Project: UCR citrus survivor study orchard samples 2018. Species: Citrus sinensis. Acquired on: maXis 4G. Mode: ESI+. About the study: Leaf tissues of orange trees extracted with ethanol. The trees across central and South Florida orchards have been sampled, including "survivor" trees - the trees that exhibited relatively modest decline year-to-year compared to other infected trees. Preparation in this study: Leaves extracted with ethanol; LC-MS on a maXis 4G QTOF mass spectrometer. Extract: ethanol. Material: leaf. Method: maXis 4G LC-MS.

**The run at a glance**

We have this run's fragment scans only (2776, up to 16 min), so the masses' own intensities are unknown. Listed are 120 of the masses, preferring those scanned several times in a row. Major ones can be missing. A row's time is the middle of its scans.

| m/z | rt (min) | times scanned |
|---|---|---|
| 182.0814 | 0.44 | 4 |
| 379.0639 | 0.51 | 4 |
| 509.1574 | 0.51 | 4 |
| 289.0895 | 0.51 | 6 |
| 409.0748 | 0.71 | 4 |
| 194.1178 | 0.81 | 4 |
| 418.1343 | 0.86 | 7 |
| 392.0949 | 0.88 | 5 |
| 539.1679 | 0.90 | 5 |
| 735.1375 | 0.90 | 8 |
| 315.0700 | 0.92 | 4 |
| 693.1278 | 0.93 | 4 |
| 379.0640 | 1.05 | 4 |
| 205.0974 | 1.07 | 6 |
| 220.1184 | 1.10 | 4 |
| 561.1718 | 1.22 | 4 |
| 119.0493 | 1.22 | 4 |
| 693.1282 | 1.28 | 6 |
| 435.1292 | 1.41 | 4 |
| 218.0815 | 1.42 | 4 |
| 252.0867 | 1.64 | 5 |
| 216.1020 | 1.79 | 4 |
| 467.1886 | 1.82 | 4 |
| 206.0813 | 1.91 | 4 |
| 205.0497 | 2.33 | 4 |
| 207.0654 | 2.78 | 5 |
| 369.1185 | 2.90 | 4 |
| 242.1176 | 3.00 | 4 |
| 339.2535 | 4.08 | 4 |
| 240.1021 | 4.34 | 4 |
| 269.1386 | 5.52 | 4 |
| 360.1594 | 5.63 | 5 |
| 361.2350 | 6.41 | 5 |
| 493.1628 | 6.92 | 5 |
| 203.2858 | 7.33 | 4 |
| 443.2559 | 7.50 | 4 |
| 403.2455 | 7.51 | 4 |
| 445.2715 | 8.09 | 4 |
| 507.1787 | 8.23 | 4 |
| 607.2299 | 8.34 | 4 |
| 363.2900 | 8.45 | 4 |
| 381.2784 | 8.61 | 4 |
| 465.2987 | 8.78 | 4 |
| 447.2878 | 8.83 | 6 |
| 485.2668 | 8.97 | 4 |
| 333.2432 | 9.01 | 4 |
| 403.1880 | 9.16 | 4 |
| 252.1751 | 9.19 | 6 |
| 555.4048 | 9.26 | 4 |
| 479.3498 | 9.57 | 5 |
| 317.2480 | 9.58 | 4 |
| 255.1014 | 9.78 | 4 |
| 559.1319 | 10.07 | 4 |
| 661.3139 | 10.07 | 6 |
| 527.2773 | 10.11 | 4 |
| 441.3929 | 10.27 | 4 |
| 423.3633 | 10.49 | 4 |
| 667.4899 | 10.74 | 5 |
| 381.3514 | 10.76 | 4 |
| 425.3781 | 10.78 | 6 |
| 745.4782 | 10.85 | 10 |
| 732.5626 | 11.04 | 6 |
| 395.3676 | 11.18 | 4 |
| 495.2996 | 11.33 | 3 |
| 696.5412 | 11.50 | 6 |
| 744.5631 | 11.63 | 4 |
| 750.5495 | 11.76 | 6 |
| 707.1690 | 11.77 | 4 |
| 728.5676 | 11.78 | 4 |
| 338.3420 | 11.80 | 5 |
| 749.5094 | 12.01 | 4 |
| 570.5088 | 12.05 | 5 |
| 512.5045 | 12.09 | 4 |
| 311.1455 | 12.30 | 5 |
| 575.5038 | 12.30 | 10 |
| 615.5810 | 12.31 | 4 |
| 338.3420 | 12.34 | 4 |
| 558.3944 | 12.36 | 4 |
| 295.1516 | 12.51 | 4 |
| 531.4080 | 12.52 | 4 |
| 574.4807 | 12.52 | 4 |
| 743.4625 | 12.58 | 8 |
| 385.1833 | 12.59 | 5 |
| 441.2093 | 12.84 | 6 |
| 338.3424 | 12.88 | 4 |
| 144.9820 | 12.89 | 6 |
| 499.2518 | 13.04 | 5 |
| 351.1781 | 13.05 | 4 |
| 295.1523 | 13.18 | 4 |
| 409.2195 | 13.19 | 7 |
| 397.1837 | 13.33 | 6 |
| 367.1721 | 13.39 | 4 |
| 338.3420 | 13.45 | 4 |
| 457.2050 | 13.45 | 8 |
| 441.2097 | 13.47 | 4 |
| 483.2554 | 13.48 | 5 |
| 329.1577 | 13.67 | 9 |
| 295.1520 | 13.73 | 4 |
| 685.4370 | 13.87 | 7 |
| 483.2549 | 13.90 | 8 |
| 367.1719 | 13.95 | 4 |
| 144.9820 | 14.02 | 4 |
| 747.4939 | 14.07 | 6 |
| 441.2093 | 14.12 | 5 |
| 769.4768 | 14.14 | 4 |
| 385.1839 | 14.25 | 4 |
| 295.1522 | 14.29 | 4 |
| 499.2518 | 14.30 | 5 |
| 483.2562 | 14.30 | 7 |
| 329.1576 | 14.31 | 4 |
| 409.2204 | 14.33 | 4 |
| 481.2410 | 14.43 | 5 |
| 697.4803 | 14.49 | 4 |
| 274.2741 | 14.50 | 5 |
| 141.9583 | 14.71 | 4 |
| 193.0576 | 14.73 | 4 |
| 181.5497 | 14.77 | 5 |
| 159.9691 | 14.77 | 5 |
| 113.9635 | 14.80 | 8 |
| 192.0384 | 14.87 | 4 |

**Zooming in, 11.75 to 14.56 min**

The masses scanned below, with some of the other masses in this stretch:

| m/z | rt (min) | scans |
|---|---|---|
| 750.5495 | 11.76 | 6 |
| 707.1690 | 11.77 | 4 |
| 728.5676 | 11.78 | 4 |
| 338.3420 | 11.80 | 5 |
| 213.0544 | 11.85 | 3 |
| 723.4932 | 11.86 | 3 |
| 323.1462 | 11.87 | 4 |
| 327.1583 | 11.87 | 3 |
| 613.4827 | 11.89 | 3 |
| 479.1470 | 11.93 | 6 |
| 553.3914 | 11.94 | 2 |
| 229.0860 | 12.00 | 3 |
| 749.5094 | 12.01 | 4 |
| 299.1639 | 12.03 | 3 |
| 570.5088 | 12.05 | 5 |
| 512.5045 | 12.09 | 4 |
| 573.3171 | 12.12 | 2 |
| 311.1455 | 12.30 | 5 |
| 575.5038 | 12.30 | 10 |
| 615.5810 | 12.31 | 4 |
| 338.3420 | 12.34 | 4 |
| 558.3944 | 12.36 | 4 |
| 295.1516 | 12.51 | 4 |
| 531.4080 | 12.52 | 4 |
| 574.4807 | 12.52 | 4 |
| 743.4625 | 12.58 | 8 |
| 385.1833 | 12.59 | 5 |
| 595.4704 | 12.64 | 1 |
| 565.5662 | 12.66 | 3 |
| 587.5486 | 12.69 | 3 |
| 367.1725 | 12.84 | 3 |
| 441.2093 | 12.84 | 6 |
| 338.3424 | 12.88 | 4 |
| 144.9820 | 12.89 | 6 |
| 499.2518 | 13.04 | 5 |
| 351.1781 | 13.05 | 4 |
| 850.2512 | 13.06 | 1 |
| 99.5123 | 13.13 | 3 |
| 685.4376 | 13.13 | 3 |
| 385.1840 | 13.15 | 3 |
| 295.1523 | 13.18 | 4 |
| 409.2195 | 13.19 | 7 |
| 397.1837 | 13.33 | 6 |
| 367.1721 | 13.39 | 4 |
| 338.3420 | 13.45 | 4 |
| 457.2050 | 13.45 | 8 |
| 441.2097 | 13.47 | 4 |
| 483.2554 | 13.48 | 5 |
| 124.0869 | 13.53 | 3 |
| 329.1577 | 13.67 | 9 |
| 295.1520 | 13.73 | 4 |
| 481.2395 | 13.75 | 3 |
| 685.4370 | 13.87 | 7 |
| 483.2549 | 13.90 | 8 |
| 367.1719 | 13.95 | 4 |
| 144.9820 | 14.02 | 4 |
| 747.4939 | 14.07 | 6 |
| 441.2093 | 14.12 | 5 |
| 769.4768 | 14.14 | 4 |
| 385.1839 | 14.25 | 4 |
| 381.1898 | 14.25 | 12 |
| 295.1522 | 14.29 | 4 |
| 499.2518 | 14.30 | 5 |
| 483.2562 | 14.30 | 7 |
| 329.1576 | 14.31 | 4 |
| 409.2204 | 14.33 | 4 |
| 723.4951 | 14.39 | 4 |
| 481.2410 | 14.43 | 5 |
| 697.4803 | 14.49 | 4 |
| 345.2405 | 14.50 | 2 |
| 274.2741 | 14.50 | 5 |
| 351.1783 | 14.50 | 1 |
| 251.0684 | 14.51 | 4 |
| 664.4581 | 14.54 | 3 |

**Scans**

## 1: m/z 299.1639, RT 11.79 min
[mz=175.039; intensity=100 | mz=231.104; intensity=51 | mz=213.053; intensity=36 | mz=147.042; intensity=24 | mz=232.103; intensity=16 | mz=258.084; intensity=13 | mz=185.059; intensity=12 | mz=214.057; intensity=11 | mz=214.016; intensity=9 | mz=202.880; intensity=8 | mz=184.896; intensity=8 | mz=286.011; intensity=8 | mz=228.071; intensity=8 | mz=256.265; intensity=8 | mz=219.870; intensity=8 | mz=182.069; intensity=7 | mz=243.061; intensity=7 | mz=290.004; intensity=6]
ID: Likely formula C19H22O3 ([M+H]+, ion C19H23O3+).

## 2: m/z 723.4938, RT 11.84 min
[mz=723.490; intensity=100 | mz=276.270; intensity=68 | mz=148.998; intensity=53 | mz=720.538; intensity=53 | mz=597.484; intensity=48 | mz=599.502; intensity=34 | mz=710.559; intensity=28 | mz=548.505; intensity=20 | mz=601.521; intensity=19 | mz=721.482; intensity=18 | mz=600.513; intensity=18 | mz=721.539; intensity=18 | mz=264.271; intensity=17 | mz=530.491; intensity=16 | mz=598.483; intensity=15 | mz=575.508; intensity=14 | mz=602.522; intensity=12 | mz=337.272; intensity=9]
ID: Not annotated.

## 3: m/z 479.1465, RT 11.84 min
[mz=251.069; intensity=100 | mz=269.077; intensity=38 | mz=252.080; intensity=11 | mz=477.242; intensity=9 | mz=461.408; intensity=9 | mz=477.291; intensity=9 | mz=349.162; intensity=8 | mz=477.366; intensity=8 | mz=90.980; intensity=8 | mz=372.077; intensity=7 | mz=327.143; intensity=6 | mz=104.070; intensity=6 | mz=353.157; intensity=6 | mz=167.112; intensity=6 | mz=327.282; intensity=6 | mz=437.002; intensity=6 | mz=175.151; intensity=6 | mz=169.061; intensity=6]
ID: Best ion formula, uncertain: C28H24NaO6+. (p = 0.60). Class: Pyrans.
Annotated peaks: 251.069 C16H11O3+; 269.077 C14H14NaO4+

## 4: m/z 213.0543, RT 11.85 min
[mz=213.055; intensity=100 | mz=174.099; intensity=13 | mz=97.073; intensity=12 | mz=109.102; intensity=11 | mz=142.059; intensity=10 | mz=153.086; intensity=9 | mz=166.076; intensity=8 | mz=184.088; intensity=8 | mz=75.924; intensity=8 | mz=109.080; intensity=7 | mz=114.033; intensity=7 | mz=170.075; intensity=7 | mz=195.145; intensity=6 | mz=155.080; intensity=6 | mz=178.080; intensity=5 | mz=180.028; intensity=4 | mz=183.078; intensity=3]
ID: Best ion formula, uncertain: C13H9O3+. This scan alone may not settle the call.

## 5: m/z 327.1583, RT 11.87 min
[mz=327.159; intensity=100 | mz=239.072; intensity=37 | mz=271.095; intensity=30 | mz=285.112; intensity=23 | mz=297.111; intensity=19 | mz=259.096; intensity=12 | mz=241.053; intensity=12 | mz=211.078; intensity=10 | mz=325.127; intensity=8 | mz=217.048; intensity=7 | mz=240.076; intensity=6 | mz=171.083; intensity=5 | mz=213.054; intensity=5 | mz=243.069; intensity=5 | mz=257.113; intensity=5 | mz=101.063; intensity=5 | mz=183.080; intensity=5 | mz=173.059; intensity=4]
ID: Ion formula C20H23O4+; adduct and structure open. This scan alone may not settle the call.

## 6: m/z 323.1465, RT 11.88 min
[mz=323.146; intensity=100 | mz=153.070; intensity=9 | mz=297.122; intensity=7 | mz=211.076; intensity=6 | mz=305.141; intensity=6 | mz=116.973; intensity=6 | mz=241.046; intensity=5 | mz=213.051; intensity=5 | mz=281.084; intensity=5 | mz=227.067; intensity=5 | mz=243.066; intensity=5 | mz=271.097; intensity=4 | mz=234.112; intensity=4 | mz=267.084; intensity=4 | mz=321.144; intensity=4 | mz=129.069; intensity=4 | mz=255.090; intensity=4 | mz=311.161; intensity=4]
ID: Best ion formula, uncertain: C15H24NaO6+.

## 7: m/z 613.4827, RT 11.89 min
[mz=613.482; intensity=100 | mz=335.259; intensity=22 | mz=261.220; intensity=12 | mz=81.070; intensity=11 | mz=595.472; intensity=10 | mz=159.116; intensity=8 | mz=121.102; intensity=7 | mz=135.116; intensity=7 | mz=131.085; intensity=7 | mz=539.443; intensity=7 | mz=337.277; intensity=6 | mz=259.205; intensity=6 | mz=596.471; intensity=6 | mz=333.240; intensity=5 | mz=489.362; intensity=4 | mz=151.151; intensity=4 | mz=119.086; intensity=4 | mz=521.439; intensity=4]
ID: Best ion formula, uncertain: C39H65O5+.
Annotated peaks: 81.070 C6H9+; 119.086 C9H11+; 131.085 C10H11+; 135.116 C10H15+; 159.116 C12H15+; 259.205 C18H27O+; 261.220 C18H29O+; 333.240 C21H33O3+; 335.259 C21H35O3+; 539.443 C36H59O3+ (loss of C3H6O2); 595.472 C39H63O4+ (loss of H2O); 613.482 C39H65O5+ precursor

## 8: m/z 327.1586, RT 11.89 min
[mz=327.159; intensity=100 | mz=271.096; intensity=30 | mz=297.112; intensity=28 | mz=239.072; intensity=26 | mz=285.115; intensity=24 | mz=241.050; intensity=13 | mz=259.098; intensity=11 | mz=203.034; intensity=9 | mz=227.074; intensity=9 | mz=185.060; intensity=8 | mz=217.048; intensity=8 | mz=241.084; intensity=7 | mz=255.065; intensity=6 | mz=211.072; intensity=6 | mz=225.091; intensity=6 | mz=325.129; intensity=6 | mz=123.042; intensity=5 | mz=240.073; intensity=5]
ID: Likely formula C20H22O4 ([M+H]+, ion C20H23O4+). (p = 0.96).
Annotated peaks: 185.060 C12H9O2+ (loss of C8H14O2); 203.034 C11H7O4+ (loss of C9H16); 225.091 C15H13O2+ (loss of C5H10O2); 241.050 C14H9O4+ (loss of C6H14); 241.084 C15H13O3+ (loss of C5H10O); 255.065 C15H11O4+ (loss of C5H12); 271.096 C16H15O4+ (loss of C4H8); 297.112 C18H17O4+ (loss of C2H6); 327.159 C20H23O4+ precursor
Chance of each structure for C20H22O4 [M+H]+: Dentatin, C=CC(C)(C)c1c2c(c(OC)c3ccc(=O)oc13)C=CC(C)(C)O2 29%; C=CC(C)(C)c1c(OC)c2c(c3ccc(=O)oc13)OC(C)(C)C=C2 17%; none of these 54%

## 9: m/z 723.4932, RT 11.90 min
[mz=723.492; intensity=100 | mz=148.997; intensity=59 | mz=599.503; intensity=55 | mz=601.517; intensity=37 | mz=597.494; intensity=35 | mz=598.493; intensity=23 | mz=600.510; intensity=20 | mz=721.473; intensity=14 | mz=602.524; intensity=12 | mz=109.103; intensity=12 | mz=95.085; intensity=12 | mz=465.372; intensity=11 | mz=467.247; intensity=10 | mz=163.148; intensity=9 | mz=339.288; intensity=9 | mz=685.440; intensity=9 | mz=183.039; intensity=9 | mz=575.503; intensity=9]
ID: Likely formula C41H71O8P ([M+H]+, ion C41H72O8P+). This scan alone may not settle the call. (p = 0.83).
Annotated peaks: 95.085 C7H11+; 163.148 C12H19+; 339.288 C21H39O3+; 575.503 C37H67O4+ (loss of C4H5O4P); 598.493 C39H66O4+•; 599.503 C39H67O4+ (loss of C2H5O4P); 600.510 C39H68O4+•; 601.517 C39H69O4+ (loss of C2H3O4P); 723.492 C41H72O8P+ precursor
Chance of each structure for C41H71O8P [M+H]+: CCC=CCC=CCC=CCCCCCCCC(=O)OC(COC(=O)CCCCCCCC=CCC=CCCCCC)COP(=O)(O)OCC 26%; none of these 74%

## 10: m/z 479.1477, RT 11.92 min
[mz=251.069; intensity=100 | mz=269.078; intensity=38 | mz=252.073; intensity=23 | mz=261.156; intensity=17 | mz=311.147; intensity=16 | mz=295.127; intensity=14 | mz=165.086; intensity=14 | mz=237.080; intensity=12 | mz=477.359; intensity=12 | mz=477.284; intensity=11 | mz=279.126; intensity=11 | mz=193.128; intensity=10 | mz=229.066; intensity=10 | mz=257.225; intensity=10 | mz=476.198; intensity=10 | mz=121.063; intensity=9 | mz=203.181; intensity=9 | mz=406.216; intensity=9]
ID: Best ion formula, uncertain: C28H24NaO6+. This scan alone may not settle the call.

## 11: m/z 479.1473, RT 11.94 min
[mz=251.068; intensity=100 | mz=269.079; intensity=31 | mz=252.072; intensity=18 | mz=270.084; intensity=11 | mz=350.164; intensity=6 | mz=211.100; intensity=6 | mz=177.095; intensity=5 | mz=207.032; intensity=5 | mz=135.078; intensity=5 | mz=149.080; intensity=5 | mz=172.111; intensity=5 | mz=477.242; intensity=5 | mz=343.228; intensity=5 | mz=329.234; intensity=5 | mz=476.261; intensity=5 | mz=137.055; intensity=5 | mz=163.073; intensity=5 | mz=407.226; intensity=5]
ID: Best ion formula, uncertain: C28H24NaO6+. This scan alone may not settle the call. (p = 0.87).
Annotated peaks: 135.078 C7H12NaO+; 149.080 C6H13O4+; 163.073 C8H12NaO2+; 251.068 C14H12NaO3+; 269.079 C14H14NaO4+

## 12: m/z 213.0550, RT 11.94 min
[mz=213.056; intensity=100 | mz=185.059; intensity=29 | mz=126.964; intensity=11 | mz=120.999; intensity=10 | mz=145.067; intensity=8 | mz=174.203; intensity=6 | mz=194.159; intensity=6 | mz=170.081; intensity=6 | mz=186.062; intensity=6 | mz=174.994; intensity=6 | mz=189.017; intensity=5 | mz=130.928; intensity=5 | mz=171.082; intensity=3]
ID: Mass differences fit CO to 185.059.

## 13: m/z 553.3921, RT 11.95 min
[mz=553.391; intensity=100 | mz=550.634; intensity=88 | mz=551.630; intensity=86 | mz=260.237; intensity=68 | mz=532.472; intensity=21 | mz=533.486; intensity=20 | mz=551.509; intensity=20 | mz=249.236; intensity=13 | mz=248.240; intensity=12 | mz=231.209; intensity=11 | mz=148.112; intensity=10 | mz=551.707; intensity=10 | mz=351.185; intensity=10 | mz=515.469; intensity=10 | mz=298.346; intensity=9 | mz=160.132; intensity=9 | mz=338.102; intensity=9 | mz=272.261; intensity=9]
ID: Small ions: 148.112 C10H14N+.

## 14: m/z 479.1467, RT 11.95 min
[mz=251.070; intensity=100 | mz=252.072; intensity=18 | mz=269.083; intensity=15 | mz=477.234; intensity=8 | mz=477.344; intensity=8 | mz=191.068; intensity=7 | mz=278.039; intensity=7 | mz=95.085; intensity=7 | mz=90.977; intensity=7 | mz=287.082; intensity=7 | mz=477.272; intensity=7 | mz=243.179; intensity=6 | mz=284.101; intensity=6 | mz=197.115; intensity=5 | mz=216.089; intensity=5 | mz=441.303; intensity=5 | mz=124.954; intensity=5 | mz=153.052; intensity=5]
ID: Best ion formula, uncertain: C28H24NaO6+. This scan alone may not settle the call. (p = 0.87).
Annotated peaks: 95.085 C7H11+; 153.052 C6H10NaO3+; 191.068 C9H12NaO3+; 251.070 C16H11O3+

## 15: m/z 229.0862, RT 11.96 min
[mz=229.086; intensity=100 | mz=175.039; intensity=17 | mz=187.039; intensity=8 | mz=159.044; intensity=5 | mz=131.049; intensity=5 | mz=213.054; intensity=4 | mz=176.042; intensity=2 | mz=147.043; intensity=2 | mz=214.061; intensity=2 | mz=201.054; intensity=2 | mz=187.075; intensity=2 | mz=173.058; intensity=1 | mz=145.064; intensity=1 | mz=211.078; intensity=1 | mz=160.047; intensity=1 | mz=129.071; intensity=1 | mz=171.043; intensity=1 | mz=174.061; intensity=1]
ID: Ion formula C14H13O3+; adduct and structure open. (p = 1.00). Class: Coumarins and derivatives.
Annotated peaks: 129.071 C10H9+ (loss of C4H4O3); 131.049 C9H7O+ (loss of C5H6O2); 145.064 C10H9O+ (loss of C4H4O2); 159.044 C10H7O2+ (loss of C4H6O); 175.039 C10H7O3+ (loss of C4H6); 187.039 C11H7O3+ (loss of C3H6); 187.075 C12H11O2+ (loss of C2H2O); 201.054 C12H9O3+ (loss of C2H4); 213.054 C13H9O3+ (loss of CH4); 214.061 C13H10O3+•; 229.086 C14H13O3+ precursor

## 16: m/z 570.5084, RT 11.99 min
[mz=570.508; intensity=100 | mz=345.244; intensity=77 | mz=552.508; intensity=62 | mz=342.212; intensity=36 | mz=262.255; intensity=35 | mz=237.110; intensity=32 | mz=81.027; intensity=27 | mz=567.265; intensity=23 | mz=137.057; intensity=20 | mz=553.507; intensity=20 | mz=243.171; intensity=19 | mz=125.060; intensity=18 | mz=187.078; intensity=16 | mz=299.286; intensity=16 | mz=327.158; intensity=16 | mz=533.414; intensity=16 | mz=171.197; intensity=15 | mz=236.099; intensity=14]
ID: Ion formula C34H68NO5+; adduct and structure open. This scan alone may not settle the call. Some main peaks are unassigned, so the spectrum may be mixed.

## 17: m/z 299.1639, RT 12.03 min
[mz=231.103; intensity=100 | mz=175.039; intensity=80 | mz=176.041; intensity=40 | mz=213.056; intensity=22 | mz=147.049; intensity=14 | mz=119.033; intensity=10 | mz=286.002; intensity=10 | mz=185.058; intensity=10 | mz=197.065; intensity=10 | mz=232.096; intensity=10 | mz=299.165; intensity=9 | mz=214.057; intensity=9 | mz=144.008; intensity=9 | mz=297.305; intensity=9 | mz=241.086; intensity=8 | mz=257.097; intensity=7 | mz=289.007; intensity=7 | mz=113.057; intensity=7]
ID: Ion formula C19H23O3+; adduct and structure open.

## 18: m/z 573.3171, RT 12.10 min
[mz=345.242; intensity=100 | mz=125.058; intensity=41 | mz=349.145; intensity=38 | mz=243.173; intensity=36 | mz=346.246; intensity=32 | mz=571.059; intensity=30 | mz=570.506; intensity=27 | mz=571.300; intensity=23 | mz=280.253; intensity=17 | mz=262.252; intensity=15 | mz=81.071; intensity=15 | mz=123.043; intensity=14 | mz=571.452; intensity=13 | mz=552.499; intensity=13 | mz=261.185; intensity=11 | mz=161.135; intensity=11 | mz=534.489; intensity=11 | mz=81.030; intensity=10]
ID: Small ions: 81.071 C6H9+.

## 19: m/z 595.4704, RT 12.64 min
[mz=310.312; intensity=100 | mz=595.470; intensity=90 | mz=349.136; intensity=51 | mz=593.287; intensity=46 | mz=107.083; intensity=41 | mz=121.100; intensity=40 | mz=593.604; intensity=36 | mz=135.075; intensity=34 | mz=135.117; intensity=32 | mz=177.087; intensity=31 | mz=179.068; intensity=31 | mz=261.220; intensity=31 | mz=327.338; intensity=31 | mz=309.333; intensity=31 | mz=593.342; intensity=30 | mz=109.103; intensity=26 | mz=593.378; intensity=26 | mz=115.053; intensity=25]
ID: Small ions: 135.117 C10H15+, 115.053 C9H7+.

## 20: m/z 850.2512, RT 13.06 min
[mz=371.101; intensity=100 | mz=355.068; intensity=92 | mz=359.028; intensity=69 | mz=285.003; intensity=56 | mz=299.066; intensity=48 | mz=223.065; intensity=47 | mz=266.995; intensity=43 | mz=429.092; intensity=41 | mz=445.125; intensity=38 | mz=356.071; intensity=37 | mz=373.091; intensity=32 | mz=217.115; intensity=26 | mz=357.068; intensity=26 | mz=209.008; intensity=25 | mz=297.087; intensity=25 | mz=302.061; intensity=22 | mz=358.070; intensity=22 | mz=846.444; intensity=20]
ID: Reads as siloxane background ion. This scan alone may not settle the call. (p = 0.93)

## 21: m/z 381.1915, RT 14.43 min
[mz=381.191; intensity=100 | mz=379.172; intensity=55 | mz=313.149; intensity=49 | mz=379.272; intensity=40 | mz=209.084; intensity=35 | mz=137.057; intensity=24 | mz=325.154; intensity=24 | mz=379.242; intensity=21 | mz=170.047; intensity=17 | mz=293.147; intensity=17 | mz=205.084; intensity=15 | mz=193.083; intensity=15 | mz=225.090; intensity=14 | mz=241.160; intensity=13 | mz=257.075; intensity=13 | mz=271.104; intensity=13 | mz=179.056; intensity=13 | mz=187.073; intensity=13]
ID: Best ion formula, uncertain: C20H29O7+. This scan alone may not settle the call. Some main peaks are unassigned, so the spectrum may be mixed.

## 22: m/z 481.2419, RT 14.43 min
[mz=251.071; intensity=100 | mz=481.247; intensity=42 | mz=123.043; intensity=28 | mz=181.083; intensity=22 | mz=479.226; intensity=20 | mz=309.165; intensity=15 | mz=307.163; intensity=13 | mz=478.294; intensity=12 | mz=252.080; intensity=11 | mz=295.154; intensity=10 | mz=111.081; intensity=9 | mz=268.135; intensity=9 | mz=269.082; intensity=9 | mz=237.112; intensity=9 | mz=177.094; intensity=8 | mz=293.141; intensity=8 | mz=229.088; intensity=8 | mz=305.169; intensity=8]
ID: Small ions: 111.081 C7H11O+.

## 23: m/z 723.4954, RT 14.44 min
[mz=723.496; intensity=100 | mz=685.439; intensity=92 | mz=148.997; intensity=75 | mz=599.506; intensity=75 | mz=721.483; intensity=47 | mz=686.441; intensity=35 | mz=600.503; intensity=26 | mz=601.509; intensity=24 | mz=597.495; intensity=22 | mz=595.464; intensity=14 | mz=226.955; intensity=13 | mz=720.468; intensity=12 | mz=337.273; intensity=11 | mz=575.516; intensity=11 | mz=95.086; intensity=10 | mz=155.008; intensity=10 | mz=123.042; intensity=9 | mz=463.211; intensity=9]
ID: Best ion formula, uncertain: C41H72O8P+. This scan alone may not settle the call.

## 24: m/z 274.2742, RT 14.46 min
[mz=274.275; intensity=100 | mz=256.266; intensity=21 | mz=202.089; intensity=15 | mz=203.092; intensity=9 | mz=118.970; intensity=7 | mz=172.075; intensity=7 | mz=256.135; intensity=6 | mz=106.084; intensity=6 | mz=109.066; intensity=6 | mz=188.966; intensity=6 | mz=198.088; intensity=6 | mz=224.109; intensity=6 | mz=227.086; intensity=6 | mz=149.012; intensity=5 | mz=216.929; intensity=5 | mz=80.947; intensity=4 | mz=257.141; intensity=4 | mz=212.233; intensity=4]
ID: Best ion formula, uncertain: C16H36NO2+.

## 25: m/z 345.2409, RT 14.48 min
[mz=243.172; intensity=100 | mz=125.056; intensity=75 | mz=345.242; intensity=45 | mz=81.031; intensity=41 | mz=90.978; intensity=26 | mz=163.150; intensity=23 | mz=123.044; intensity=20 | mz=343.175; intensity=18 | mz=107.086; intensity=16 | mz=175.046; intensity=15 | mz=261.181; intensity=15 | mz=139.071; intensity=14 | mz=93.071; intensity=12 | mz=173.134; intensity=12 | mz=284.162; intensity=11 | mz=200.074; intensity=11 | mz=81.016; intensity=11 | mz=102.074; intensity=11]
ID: Best ion formula, uncertain: C20H34NaO3+. (p = 0.59).
Annotated peaks: 81.031 C3H6NaO+; 107.086 C8H11+; 123.044 C7H7O2+; 125.056 C5H10NaO2+; 243.172 C15H24NaO+ (loss of C5H10O2); 261.181 C15H26NaO2+ (loss of C5H8O); 345.242 C20H34NaO3+ precursor

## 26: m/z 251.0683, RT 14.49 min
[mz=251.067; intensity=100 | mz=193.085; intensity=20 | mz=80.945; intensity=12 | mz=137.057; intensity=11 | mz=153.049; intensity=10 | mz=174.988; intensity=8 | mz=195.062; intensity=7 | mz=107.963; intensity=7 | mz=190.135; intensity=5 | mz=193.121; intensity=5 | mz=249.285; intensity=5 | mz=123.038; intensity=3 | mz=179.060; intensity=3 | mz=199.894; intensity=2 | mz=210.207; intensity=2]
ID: Best ion formula, uncertain: C14H12NaO3+. This ion alone may not settle the call.

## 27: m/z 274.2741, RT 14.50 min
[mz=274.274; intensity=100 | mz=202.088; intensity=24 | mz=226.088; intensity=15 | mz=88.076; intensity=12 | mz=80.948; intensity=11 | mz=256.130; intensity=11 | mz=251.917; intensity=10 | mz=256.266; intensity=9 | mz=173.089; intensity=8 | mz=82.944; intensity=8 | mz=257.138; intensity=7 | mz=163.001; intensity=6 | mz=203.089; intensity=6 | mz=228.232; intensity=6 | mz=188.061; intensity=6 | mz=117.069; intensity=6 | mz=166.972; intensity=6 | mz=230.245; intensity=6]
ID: Best ion formula, uncertain: C16H36NO2+.

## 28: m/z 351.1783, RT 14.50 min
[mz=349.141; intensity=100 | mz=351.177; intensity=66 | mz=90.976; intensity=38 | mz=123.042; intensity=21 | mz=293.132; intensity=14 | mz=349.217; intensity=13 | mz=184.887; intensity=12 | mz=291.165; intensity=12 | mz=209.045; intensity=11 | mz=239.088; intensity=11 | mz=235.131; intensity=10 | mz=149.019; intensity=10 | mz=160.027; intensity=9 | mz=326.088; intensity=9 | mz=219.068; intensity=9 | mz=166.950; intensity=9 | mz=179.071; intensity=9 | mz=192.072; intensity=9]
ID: Best ion formula, uncertain: C17H28NaO6+. This scan alone may not settle the call. Some main peaks are unassigned, so the spectrum may be mixed.

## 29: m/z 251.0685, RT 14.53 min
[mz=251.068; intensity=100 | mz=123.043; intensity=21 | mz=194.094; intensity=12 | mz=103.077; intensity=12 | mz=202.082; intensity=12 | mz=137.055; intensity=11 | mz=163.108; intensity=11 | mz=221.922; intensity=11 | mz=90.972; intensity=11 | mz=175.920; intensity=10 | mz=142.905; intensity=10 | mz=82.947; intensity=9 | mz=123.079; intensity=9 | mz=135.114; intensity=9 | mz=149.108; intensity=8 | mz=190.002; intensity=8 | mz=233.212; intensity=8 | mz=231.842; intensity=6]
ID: Ion formula C14H12NaO3+; adduct and structure open. This ion alone may not settle the call.

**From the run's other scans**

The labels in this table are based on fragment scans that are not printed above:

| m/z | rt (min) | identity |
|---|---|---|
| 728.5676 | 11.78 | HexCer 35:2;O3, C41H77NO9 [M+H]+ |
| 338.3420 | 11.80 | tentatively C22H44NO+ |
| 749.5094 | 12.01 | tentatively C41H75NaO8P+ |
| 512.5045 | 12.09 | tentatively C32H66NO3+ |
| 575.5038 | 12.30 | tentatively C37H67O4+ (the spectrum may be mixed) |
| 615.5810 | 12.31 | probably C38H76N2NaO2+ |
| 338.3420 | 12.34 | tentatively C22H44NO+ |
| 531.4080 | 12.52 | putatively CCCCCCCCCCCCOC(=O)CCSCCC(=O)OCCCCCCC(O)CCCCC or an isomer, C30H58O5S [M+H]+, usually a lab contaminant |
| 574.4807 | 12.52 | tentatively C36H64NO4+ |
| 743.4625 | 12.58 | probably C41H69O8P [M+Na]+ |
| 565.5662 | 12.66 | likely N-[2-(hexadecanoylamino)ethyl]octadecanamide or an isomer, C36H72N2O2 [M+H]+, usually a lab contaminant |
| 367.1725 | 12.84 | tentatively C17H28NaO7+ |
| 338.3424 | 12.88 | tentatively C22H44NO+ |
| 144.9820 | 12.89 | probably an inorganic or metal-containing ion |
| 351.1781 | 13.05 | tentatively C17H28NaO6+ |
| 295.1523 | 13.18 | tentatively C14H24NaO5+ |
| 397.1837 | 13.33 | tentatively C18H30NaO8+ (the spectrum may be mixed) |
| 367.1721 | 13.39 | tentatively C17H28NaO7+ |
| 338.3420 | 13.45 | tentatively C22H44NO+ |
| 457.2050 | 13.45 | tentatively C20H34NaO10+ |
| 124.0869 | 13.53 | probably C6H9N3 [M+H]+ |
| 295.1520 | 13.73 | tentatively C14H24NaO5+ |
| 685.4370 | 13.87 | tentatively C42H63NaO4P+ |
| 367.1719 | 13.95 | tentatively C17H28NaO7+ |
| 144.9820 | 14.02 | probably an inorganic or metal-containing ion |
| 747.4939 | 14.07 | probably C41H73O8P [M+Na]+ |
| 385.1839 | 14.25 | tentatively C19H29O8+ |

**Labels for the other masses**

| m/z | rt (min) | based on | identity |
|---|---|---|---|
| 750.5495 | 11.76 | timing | probably [M+Na]+ of the molecule that gives 728.5676 (HexCer 35:2;O3) |
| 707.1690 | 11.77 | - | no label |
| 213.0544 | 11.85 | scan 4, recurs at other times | tentatively C13H9O3+ (perhaps background, or a peak's tail) |
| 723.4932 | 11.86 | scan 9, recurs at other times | probably C41H71O8P [M+H]+ (perhaps background, or a peak's tail) |
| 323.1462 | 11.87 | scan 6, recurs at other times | tentatively C15H24NaO6+ (perhaps background, or a peak's tail) |
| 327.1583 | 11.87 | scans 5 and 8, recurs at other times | probably C20H22O4 [M+H]+ (perhaps background, or a peak's tail) |
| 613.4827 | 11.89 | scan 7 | tentatively C39H65O5+ |
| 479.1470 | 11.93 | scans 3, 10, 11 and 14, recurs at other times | tentatively C28H24NaO6+ (perhaps background, or a peak's tail) |
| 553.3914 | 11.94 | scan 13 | no label |
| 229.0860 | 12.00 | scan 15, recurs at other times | C14H13O3+ (perhaps background, or a peak's tail) |
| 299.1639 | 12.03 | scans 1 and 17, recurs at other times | probably C19H22O3 [M+H]+ (perhaps background, or a peak's tail) |
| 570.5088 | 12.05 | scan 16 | probably C34H68NO5+ (the spectrum may be mixed) |
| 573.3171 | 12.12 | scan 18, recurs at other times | no label (perhaps background, or a peak's tail) |
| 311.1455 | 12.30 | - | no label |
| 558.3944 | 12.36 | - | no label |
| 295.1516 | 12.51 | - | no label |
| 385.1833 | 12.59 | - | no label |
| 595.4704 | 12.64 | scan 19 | no label |
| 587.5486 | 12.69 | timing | probably [M+Na]+ of the molecule that gives 565.5662 (likely N-[2-(hexadecanoylamino)ethyl]octadecanamide or an isomer), usually a lab contaminant |
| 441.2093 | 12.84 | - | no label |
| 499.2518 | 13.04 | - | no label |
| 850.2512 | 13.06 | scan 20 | probably a siloxane background ion |
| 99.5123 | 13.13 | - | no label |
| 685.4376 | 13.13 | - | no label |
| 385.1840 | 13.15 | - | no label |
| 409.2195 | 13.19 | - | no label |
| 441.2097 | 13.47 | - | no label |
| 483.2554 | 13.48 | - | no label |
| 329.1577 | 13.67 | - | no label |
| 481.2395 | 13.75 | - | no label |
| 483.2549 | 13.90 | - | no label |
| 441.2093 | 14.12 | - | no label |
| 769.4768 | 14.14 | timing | probably [M+2Na-H]+ of the molecule that gives 747.4939 (C41H73O8P) |
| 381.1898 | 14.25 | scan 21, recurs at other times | tentatively C20H29O7+ (the spectrum may be mixed) (perhaps background, or a peak's tail) |
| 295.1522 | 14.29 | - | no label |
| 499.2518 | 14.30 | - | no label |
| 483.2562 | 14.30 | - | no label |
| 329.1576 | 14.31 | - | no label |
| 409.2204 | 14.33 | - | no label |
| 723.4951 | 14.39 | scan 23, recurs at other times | tentatively C41H72O8P+ (perhaps background, or a peak's tail) |
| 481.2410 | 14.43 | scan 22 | no label |
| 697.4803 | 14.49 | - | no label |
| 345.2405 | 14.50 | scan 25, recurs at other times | tentatively C20H34NaO3+ (perhaps background, or a peak's tail) |
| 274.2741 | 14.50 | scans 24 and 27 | tentatively C16H36NO2+ |
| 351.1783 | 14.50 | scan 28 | tentatively C17H28NaO6+ (the spectrum may be mixed) |
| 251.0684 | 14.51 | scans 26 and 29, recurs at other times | tentatively C14H12NaO3+ (perhaps background, or a peak's tail) |
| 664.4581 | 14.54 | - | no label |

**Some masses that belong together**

- At 11.78 min, 2 masses probably come from one molecule, HexCer 35:2;O3 (C41H77NO9): 728.5676 [M+H]+ and 750.5495 [M+Na]+.
- At 12.66 min, 2 masses probably come from one molecule, likely N-[2-(hexadecanoylamino)ethyl]octadecanamide or an isomer (C36H72N2O2), usually a lab contaminant: 565.5662 [M+H]+ and 587.5486 [M+Na]+.
- At 14.07 min, 2 masses probably come from one molecule, C41H73O8P: 747.4939 [M+Na]+ and 769.4768 [M+2Na-H]+.